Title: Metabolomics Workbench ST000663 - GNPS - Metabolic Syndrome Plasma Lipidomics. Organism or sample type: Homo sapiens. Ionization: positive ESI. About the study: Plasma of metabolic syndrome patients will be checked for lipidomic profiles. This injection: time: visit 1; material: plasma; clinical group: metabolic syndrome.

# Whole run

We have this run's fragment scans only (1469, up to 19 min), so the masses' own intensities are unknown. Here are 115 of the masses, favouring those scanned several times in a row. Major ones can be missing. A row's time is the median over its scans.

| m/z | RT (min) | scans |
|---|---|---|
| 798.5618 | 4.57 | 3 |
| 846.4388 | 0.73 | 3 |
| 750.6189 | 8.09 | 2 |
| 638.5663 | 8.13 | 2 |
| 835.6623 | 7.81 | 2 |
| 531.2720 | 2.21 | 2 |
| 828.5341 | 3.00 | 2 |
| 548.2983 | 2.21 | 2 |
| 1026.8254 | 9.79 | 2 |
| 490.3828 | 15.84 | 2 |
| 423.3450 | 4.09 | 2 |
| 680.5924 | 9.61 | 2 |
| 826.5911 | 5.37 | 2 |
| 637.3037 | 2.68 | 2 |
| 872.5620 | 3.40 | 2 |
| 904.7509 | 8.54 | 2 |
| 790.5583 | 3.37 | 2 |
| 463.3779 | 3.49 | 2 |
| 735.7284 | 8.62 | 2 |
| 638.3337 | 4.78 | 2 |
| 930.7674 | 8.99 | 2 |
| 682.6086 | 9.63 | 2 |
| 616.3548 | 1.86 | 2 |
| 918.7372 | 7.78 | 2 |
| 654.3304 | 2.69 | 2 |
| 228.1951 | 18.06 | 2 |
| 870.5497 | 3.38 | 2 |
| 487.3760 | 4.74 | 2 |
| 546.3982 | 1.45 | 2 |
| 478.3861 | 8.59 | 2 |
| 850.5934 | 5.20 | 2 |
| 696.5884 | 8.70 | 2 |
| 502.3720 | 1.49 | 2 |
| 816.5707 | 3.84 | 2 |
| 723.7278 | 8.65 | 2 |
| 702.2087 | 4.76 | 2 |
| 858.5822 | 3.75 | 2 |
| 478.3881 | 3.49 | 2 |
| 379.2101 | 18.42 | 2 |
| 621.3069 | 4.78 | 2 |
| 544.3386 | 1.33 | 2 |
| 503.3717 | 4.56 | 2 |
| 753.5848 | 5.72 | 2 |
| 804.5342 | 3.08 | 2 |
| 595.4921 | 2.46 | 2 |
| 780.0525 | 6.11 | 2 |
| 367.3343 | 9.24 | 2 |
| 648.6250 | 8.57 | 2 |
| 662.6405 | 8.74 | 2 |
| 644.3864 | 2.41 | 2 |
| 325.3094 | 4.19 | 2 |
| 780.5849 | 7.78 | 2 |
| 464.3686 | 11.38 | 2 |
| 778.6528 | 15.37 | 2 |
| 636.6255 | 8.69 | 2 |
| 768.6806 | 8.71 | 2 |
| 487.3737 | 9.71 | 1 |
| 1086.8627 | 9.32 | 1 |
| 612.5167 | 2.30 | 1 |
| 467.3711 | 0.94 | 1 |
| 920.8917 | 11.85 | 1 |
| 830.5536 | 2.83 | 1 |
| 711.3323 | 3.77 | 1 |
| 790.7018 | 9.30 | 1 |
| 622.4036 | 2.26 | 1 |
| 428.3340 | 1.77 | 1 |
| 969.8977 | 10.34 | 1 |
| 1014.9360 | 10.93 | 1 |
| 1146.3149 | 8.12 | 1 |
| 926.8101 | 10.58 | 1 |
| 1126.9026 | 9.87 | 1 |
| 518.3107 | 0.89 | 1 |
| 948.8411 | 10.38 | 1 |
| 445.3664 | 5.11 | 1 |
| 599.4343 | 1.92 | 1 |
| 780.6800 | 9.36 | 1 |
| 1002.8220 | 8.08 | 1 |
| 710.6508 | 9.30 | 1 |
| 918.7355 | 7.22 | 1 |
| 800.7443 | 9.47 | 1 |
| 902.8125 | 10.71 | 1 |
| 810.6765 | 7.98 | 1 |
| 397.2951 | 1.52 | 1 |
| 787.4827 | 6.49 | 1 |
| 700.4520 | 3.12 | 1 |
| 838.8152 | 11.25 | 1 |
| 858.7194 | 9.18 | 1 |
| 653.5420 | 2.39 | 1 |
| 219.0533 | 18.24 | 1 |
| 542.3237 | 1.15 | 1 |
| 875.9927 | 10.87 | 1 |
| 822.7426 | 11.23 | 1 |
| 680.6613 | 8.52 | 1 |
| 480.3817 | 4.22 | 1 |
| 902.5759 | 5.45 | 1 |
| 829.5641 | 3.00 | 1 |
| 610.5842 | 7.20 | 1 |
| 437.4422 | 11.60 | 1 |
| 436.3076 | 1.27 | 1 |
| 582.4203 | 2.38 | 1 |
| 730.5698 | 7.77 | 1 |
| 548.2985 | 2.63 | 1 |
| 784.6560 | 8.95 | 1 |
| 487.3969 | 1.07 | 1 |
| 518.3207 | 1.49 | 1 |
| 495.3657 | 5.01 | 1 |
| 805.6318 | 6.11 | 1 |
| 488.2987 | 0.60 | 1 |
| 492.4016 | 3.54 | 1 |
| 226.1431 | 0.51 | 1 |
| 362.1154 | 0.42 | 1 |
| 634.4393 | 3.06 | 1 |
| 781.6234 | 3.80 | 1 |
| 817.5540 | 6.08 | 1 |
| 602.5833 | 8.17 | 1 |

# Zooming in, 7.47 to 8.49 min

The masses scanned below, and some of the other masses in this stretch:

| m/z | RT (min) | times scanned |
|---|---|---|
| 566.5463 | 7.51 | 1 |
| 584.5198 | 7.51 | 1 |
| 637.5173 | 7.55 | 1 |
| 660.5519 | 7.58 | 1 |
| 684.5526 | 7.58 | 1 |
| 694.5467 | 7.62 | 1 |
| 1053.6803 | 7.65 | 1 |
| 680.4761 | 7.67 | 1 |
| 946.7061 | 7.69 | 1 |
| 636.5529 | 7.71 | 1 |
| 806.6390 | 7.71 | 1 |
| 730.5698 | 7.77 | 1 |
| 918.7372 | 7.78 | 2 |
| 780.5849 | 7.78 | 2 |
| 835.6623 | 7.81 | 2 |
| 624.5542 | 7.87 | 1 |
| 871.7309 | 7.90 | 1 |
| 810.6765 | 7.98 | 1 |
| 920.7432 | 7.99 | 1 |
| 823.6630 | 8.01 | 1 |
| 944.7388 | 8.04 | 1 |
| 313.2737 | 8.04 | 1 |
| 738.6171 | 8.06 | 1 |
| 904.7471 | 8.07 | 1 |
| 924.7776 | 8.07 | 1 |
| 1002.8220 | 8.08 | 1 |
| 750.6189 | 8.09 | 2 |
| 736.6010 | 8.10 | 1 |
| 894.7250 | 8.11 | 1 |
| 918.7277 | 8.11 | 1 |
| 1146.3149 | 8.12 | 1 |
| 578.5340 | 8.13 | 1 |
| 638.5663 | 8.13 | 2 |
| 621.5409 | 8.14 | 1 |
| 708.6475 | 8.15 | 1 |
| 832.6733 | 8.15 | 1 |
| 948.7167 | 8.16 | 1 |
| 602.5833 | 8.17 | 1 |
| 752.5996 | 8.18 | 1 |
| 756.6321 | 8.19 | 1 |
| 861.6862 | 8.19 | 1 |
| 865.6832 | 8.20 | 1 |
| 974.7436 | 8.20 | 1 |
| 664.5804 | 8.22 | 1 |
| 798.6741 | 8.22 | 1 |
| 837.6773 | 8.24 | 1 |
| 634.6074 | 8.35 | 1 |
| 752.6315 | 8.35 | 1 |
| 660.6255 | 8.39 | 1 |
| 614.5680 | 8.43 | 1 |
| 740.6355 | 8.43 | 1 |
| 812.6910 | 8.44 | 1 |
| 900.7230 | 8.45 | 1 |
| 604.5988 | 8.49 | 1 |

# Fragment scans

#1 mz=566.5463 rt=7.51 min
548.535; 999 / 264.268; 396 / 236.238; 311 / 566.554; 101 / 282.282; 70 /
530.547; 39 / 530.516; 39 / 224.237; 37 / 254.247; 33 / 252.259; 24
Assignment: Tentatively the lipid Cer 36:1;O2 (C36H71NO3, [M+H]+). Estimated probability 0.64.
Peaks:
- m/z 566.554 C36H72NO3+ precursor
- m/z 548.535 C36H70NO2+ (loss of H2O)
- m/z 264.268 C18H34N+
- m/z 236.238 C16H30N+

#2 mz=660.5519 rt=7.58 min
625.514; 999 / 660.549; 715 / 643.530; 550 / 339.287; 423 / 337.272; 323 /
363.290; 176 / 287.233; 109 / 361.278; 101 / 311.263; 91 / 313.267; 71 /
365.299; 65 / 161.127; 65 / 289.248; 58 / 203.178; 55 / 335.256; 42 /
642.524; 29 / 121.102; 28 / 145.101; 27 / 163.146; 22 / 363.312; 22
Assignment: Level 3: DG 38:5 | C41H70O5 | [M+NH4]+. Only the total of carbons and double bonds is known.
Peaks:
- m/z 660.549 C41H74NO5+ precursor
- m/z 643.530 C41H71O5+ (loss of NH3)
- m/z 625.514 C41H69O4+ (loss of H2O + NH3)
- m/z 363.290 C23H39O3+
- m/z 361.278 C26H35N+•
- m/z 339.287 C21H39O3+
- m/z 337.272 C21H37O3+
- m/z 335.256 C21H35O3+
- m/z 203.178 C15H23+

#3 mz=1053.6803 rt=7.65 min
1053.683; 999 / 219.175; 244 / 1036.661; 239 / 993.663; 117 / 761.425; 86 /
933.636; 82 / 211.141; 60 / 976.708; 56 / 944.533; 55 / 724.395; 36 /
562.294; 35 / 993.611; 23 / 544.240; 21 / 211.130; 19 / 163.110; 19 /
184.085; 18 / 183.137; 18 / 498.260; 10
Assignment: Precursor loses NH3 to 1036.661, C2H4O2 to 993.663. Formula: undetermined. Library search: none.

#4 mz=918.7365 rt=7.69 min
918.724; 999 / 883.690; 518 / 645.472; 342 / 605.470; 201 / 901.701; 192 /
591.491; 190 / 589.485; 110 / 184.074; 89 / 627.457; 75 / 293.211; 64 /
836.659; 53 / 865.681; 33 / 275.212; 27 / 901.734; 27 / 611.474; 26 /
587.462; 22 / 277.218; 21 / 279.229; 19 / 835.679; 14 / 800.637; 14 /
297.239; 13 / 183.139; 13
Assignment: Ion formula probably C55H100NO9+. A better scan would help confirm this.

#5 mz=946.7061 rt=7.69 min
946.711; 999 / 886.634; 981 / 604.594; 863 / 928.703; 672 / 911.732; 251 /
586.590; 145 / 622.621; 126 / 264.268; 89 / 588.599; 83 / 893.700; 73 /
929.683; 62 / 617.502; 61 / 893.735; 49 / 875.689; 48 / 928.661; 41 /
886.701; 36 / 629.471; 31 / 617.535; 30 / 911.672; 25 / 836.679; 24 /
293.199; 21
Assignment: Likely formula C52H99NO13 ([M+H]+, ion C52H100NO13+). Estimated probability 0.96. Likely class: Sphingolipids.
Peaks:
- m/z 946.711 C52H100NO13+ precursor
- m/z 928.703 C52H98NO12+ (loss of H2O)
- m/z 886.634 C49H90O13+•
- m/z 617.502 C35H69O8+
- m/z 586.590 C40H76NO+
- m/z 264.268 C18H34N+

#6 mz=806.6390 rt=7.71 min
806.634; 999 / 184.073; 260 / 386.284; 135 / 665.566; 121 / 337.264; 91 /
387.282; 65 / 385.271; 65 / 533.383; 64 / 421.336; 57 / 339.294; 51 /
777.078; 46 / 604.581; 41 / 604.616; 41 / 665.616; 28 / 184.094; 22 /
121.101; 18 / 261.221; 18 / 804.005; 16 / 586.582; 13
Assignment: Ion formula probably C48H89NO6P+. Another ion of the same compound would help confirm this. Estimated probability 0.55.
Peaks:
- m/z 806.634 C48H89NO6P+ precursor
- m/z 386.284 C28H36N+
- m/z 261.221 C18H29O+
- m/z 184.073 C5H15NO4P+
- m/z 121.101 C9H13+

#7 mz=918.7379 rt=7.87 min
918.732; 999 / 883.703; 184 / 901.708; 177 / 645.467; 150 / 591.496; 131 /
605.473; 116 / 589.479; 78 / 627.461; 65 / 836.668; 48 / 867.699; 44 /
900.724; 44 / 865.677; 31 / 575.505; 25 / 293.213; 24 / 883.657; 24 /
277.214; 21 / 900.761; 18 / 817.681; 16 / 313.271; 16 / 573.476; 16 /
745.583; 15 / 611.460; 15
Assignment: Ion formula probably C55H100NO9+. Estimated probability 0.87.
Peaks:
- m/z 918.732 C55H100NO9+ precursor
- m/z 901.708 C55H97O9+ (loss of NH3)
- m/z 900.724 C55H98NO8+ (loss of H2O)
- m/z 883.703 C55H95O8+ (loss of H2O + NH3)
- m/z 836.668 C53H90NO6+
- m/z 645.467 C39H65O7+
- m/z 605.473 C37H65O6+
- m/z 591.496 C37H67O5+
- m/z 589.479 C37H65O5+
- m/z 575.505 C37H67O4+
- m/z 313.271 C19H37O3+
- m/z 293.213 C21H27N+•
- m/z 277.214 C18H29O2+

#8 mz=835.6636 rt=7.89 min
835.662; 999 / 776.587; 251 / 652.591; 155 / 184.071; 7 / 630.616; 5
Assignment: Lipid SM 42:2;O2 (C47H93N2O6P, [M+Na]+); chains and positions are not fixed. Estimated probability 0.95.
Peaks:
- m/z 835.662 C47H93N2NaO6P+ precursor
- m/z 776.587 C44H84NNaO6P+ (loss of C3H9N)

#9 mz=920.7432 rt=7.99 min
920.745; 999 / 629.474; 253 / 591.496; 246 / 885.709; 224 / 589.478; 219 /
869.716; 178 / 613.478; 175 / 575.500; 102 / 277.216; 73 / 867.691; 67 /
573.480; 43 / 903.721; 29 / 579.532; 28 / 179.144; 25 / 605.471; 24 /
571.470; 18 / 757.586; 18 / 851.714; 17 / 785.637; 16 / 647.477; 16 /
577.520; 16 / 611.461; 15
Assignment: Precursor loses NH3 to 903.721, H2O + NH3 to 885.709. Formula: undetermined. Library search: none.

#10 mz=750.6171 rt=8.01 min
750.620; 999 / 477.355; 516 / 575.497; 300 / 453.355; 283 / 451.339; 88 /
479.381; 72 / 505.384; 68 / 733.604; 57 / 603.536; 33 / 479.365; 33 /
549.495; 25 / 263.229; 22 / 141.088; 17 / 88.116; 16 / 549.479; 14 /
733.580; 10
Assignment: Ion formula probably C45H84NO7+.
Peaks:
- m/z 750.620 C45H84NO7+ precursor
- m/z 505.384 C31H53O5+
- m/z 477.355 C29H49O5+
- m/z 453.355 C27H49O5+
- m/z 451.339 C27H47O5+

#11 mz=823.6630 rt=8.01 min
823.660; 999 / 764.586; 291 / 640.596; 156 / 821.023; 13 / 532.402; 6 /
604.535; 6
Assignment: Likely formula C46H93N2O6P ([M+Na]+, ion C46H93N2NaO6P+). Estimated probability 0.99. Likely class: Sphingolipids.
Peaks:
- m/z 823.660 C46H93N2NaO6P+ precursor
- m/z 764.586 C43H84NNaO6P+ (loss of C3H9N)

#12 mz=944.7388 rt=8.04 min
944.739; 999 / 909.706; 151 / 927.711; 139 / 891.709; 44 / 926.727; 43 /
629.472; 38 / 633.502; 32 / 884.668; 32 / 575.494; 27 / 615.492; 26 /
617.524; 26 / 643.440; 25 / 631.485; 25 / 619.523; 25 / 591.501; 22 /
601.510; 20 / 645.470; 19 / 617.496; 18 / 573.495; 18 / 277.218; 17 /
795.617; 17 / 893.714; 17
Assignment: Precursor loses NH3 to 927.711, H2O + NH3 to 909.706. Formula: undetermined. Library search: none.

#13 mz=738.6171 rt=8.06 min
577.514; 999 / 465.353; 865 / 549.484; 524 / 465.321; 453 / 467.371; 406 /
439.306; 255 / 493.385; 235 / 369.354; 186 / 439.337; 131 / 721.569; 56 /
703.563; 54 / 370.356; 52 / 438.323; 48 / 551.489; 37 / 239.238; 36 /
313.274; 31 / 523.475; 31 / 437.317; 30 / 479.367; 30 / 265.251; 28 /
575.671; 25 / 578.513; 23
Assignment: Ion formula probably C44H84NO7+.
Peaks:
- m/z 577.514 C37H69O4+
- m/z 549.484 C35H65O4+
- m/z 493.385 C30H53O5+
- m/z 467.371 C28H51O5+
- m/z 439.306 C25H43O6+
- m/z 438.323 C25H44NO5+

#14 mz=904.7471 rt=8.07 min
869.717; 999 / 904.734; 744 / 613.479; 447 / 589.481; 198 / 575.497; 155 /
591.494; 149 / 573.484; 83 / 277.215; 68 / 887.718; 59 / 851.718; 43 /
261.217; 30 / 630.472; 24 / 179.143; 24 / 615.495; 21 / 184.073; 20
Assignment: Ion formula probably C55H102NO8+.
Peaks:
- m/z 869.717 C55H97O7+ (loss of H2O + NH3)
- m/z 591.494 C37H67O5+
- m/z 589.481 C37H65O5+
- m/z 573.484 C37H65O4+
- m/z 277.215 C18H29O2+

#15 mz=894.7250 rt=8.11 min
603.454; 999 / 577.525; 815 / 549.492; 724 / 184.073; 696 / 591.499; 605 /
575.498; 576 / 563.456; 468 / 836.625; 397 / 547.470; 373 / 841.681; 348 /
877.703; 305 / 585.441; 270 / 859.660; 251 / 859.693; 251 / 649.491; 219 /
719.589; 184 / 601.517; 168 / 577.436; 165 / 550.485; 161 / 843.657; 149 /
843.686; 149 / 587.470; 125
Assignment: Precursor loses NH3 to 877.703, H2O + NH3 to 859.693. Formula: undetermined. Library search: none.

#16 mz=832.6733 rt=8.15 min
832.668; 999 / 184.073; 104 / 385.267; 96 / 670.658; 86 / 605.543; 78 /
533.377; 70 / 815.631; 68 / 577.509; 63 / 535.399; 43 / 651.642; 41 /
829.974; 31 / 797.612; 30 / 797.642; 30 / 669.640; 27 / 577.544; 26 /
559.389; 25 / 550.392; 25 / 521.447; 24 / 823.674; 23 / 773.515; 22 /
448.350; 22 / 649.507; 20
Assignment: Lipid: PC 39:0 (C47H94NO8P, [M+H]+).
Peaks:
- m/z 832.668 C47H95NO8P+ precursor
- m/z 797.642 C47H90O7P+ (loss of H2O + NH3)
- m/z 651.642 C46H83O+
- m/z 577.509 C36H67NO4+•
- m/z 521.447 C32H59NO4+•
- m/z 184.073 C5H15NO4P+

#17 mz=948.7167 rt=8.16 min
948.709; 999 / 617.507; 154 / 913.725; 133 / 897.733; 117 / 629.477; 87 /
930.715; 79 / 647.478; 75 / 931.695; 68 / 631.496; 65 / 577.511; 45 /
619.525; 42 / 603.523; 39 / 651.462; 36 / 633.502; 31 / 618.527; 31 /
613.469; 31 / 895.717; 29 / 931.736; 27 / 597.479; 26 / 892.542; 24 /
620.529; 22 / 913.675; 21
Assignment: Precursor loses NH3 to 931.695, H2O to 930.715. Formula: undetermined. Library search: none.

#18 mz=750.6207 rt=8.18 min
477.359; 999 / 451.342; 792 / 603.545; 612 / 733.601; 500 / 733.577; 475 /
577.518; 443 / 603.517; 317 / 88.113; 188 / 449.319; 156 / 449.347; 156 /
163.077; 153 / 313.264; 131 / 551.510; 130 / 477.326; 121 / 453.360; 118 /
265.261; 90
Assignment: Ion formula probably C45H84NO7+. Estimated probability 0.81.
Peaks:
- m/z 733.601 C45H81O7+ (loss of NH3)
- m/z 603.545 C43H71O+
- m/z 577.518 C37H69O4+
- m/z 477.359 C29H49O5+
- m/z 453.360 C27H49O5+
- m/z 451.342 C27H47O5+
- m/z 449.347 C24H49O7+
- m/z 88.113 C5H14N+

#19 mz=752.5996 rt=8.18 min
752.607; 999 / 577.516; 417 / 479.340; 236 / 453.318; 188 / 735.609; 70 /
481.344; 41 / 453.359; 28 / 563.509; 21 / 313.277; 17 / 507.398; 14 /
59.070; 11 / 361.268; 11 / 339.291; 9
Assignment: Ion formula probably C44H82NO8+.
Peaks:
- m/z 752.607 C44H82NO8+ precursor
- m/z 577.516 C37H69O4+
- m/z 479.340 C28H47O6+
- m/z 453.359 C27H49O5+
- m/z 453.318 C26H45O6+

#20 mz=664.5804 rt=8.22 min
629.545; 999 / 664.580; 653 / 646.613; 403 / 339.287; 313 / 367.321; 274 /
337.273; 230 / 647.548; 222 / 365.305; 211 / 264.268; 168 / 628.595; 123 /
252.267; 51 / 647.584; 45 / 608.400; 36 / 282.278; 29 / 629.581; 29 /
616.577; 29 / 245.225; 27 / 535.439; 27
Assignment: The ion is best explained as C41H78NO5+.
Peaks:
- m/z 664.580 C41H78NO5+ precursor
- m/z 629.545 C41H73O4+ (loss of H2O + NH3)
- m/z 367.321 C23H43O3+
- m/z 365.305 C23H41O3+
- m/z 339.287 C21H39O3+
- m/z 337.273 C21H37O3+
- m/z 264.268 C18H34N+
- m/z 252.267 C17H34N+

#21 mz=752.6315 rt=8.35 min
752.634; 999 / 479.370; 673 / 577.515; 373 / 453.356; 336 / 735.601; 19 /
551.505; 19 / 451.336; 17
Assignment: Ion C45H86NO7+; neutral C45H82O7, RDBE 5; structure open.
Peaks:
- m/z 752.634 C45H86NO7+ precursor
- m/z 577.515 C37H69O4+
- m/z 479.370 C29H51O5+
- m/z 453.356 C27H49O5+

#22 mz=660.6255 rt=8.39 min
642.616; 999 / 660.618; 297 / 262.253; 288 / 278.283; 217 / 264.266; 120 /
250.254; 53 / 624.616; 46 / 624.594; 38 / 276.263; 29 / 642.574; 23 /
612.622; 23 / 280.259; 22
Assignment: Likely formula C43H81NO3 ([M+H]+, ion C43H82NO3+). Estimated probability 0.94. Likely class: Sphingolipids.
Peaks:
- m/z 642.616 C43H80NO2+ (loss of H2O)
- m/z 278.283 C19H36N+
- m/z 264.266 C18H34N+
- m/z 262.253 C18H32N+
- m/z 250.254 C17H32N+

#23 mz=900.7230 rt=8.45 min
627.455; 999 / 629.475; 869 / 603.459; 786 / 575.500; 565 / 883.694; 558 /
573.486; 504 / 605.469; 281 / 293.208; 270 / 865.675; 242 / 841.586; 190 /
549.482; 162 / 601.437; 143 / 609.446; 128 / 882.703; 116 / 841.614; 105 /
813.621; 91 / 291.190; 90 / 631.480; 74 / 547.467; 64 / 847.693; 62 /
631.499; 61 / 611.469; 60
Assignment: The ion is C55H98NO8+.

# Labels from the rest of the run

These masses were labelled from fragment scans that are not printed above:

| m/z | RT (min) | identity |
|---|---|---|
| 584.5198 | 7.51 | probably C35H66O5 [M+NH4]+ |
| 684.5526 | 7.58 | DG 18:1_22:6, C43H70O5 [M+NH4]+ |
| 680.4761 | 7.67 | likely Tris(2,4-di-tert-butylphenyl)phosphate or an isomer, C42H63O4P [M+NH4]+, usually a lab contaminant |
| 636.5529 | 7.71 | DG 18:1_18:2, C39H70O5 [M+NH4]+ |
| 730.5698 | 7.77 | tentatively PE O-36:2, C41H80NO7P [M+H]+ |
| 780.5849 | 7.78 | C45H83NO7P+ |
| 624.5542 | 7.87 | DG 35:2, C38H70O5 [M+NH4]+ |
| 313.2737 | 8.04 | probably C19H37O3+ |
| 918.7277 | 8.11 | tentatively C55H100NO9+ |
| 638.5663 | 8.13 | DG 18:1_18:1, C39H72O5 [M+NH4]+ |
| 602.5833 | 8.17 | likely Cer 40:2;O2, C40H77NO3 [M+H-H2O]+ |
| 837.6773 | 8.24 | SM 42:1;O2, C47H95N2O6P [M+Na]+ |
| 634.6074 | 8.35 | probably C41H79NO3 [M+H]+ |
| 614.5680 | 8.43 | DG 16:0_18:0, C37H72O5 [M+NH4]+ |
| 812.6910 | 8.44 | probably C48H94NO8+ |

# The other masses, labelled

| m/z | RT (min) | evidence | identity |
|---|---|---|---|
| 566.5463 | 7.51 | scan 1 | tentatively Cer 36:1;O2, C36H71NO3 [M+H]+ |
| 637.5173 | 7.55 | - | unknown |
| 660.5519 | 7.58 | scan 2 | DG 38:5, C41H70O5 [M+NH4]+ |
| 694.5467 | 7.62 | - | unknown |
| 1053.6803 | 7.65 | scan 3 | unknown |
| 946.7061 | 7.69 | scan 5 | probably C52H99NO13 [M+H]+ |
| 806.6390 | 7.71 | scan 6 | tentatively C48H89NO6P+ |
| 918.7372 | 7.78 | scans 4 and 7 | tentatively C55H100NO9+ |
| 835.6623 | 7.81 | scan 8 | SM 42:2;O2, C47H93N2O6P [M+Na]+ |
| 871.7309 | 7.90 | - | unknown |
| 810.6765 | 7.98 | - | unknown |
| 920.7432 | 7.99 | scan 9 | unknown |
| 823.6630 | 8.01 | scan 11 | probably C46H93N2O6P [M+Na]+ |
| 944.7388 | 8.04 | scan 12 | unknown |
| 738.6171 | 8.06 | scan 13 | tentatively C44H84NO7+ |
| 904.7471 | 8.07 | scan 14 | tentatively C55H102NO8+ |
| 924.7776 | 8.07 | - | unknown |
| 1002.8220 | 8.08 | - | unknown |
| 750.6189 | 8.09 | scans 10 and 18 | tentatively C45H84NO7+ |
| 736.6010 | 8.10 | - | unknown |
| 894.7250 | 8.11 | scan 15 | unknown |
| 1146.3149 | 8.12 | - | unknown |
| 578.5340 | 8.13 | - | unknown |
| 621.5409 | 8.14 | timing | probably [M+H]+ of the molecule that gives 638.5663 (DG 18:1_18:1) |
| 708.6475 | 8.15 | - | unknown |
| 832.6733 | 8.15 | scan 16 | PC 39:0, C47H94NO8P [M+H]+ |
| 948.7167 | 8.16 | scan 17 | unknown |
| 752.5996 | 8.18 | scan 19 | tentatively C44H82NO8+ |
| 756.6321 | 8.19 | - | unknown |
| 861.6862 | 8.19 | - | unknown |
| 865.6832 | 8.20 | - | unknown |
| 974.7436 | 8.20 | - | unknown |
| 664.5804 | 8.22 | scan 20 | C41H78NO5+ |
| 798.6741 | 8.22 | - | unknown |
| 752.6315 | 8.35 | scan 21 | C45H86NO7+ |
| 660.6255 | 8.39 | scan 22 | probably C43H81NO3 [M+H]+ |
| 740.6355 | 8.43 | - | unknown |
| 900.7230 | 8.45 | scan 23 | probably C55H98NO8+ |
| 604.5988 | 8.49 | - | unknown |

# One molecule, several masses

- At 8.13 min, 2 masses probably come from one molecule, DG 18:1_18:1 (C39H72O5): 638.5663 [M+NH4]+ and 621.5409 [M+H]+.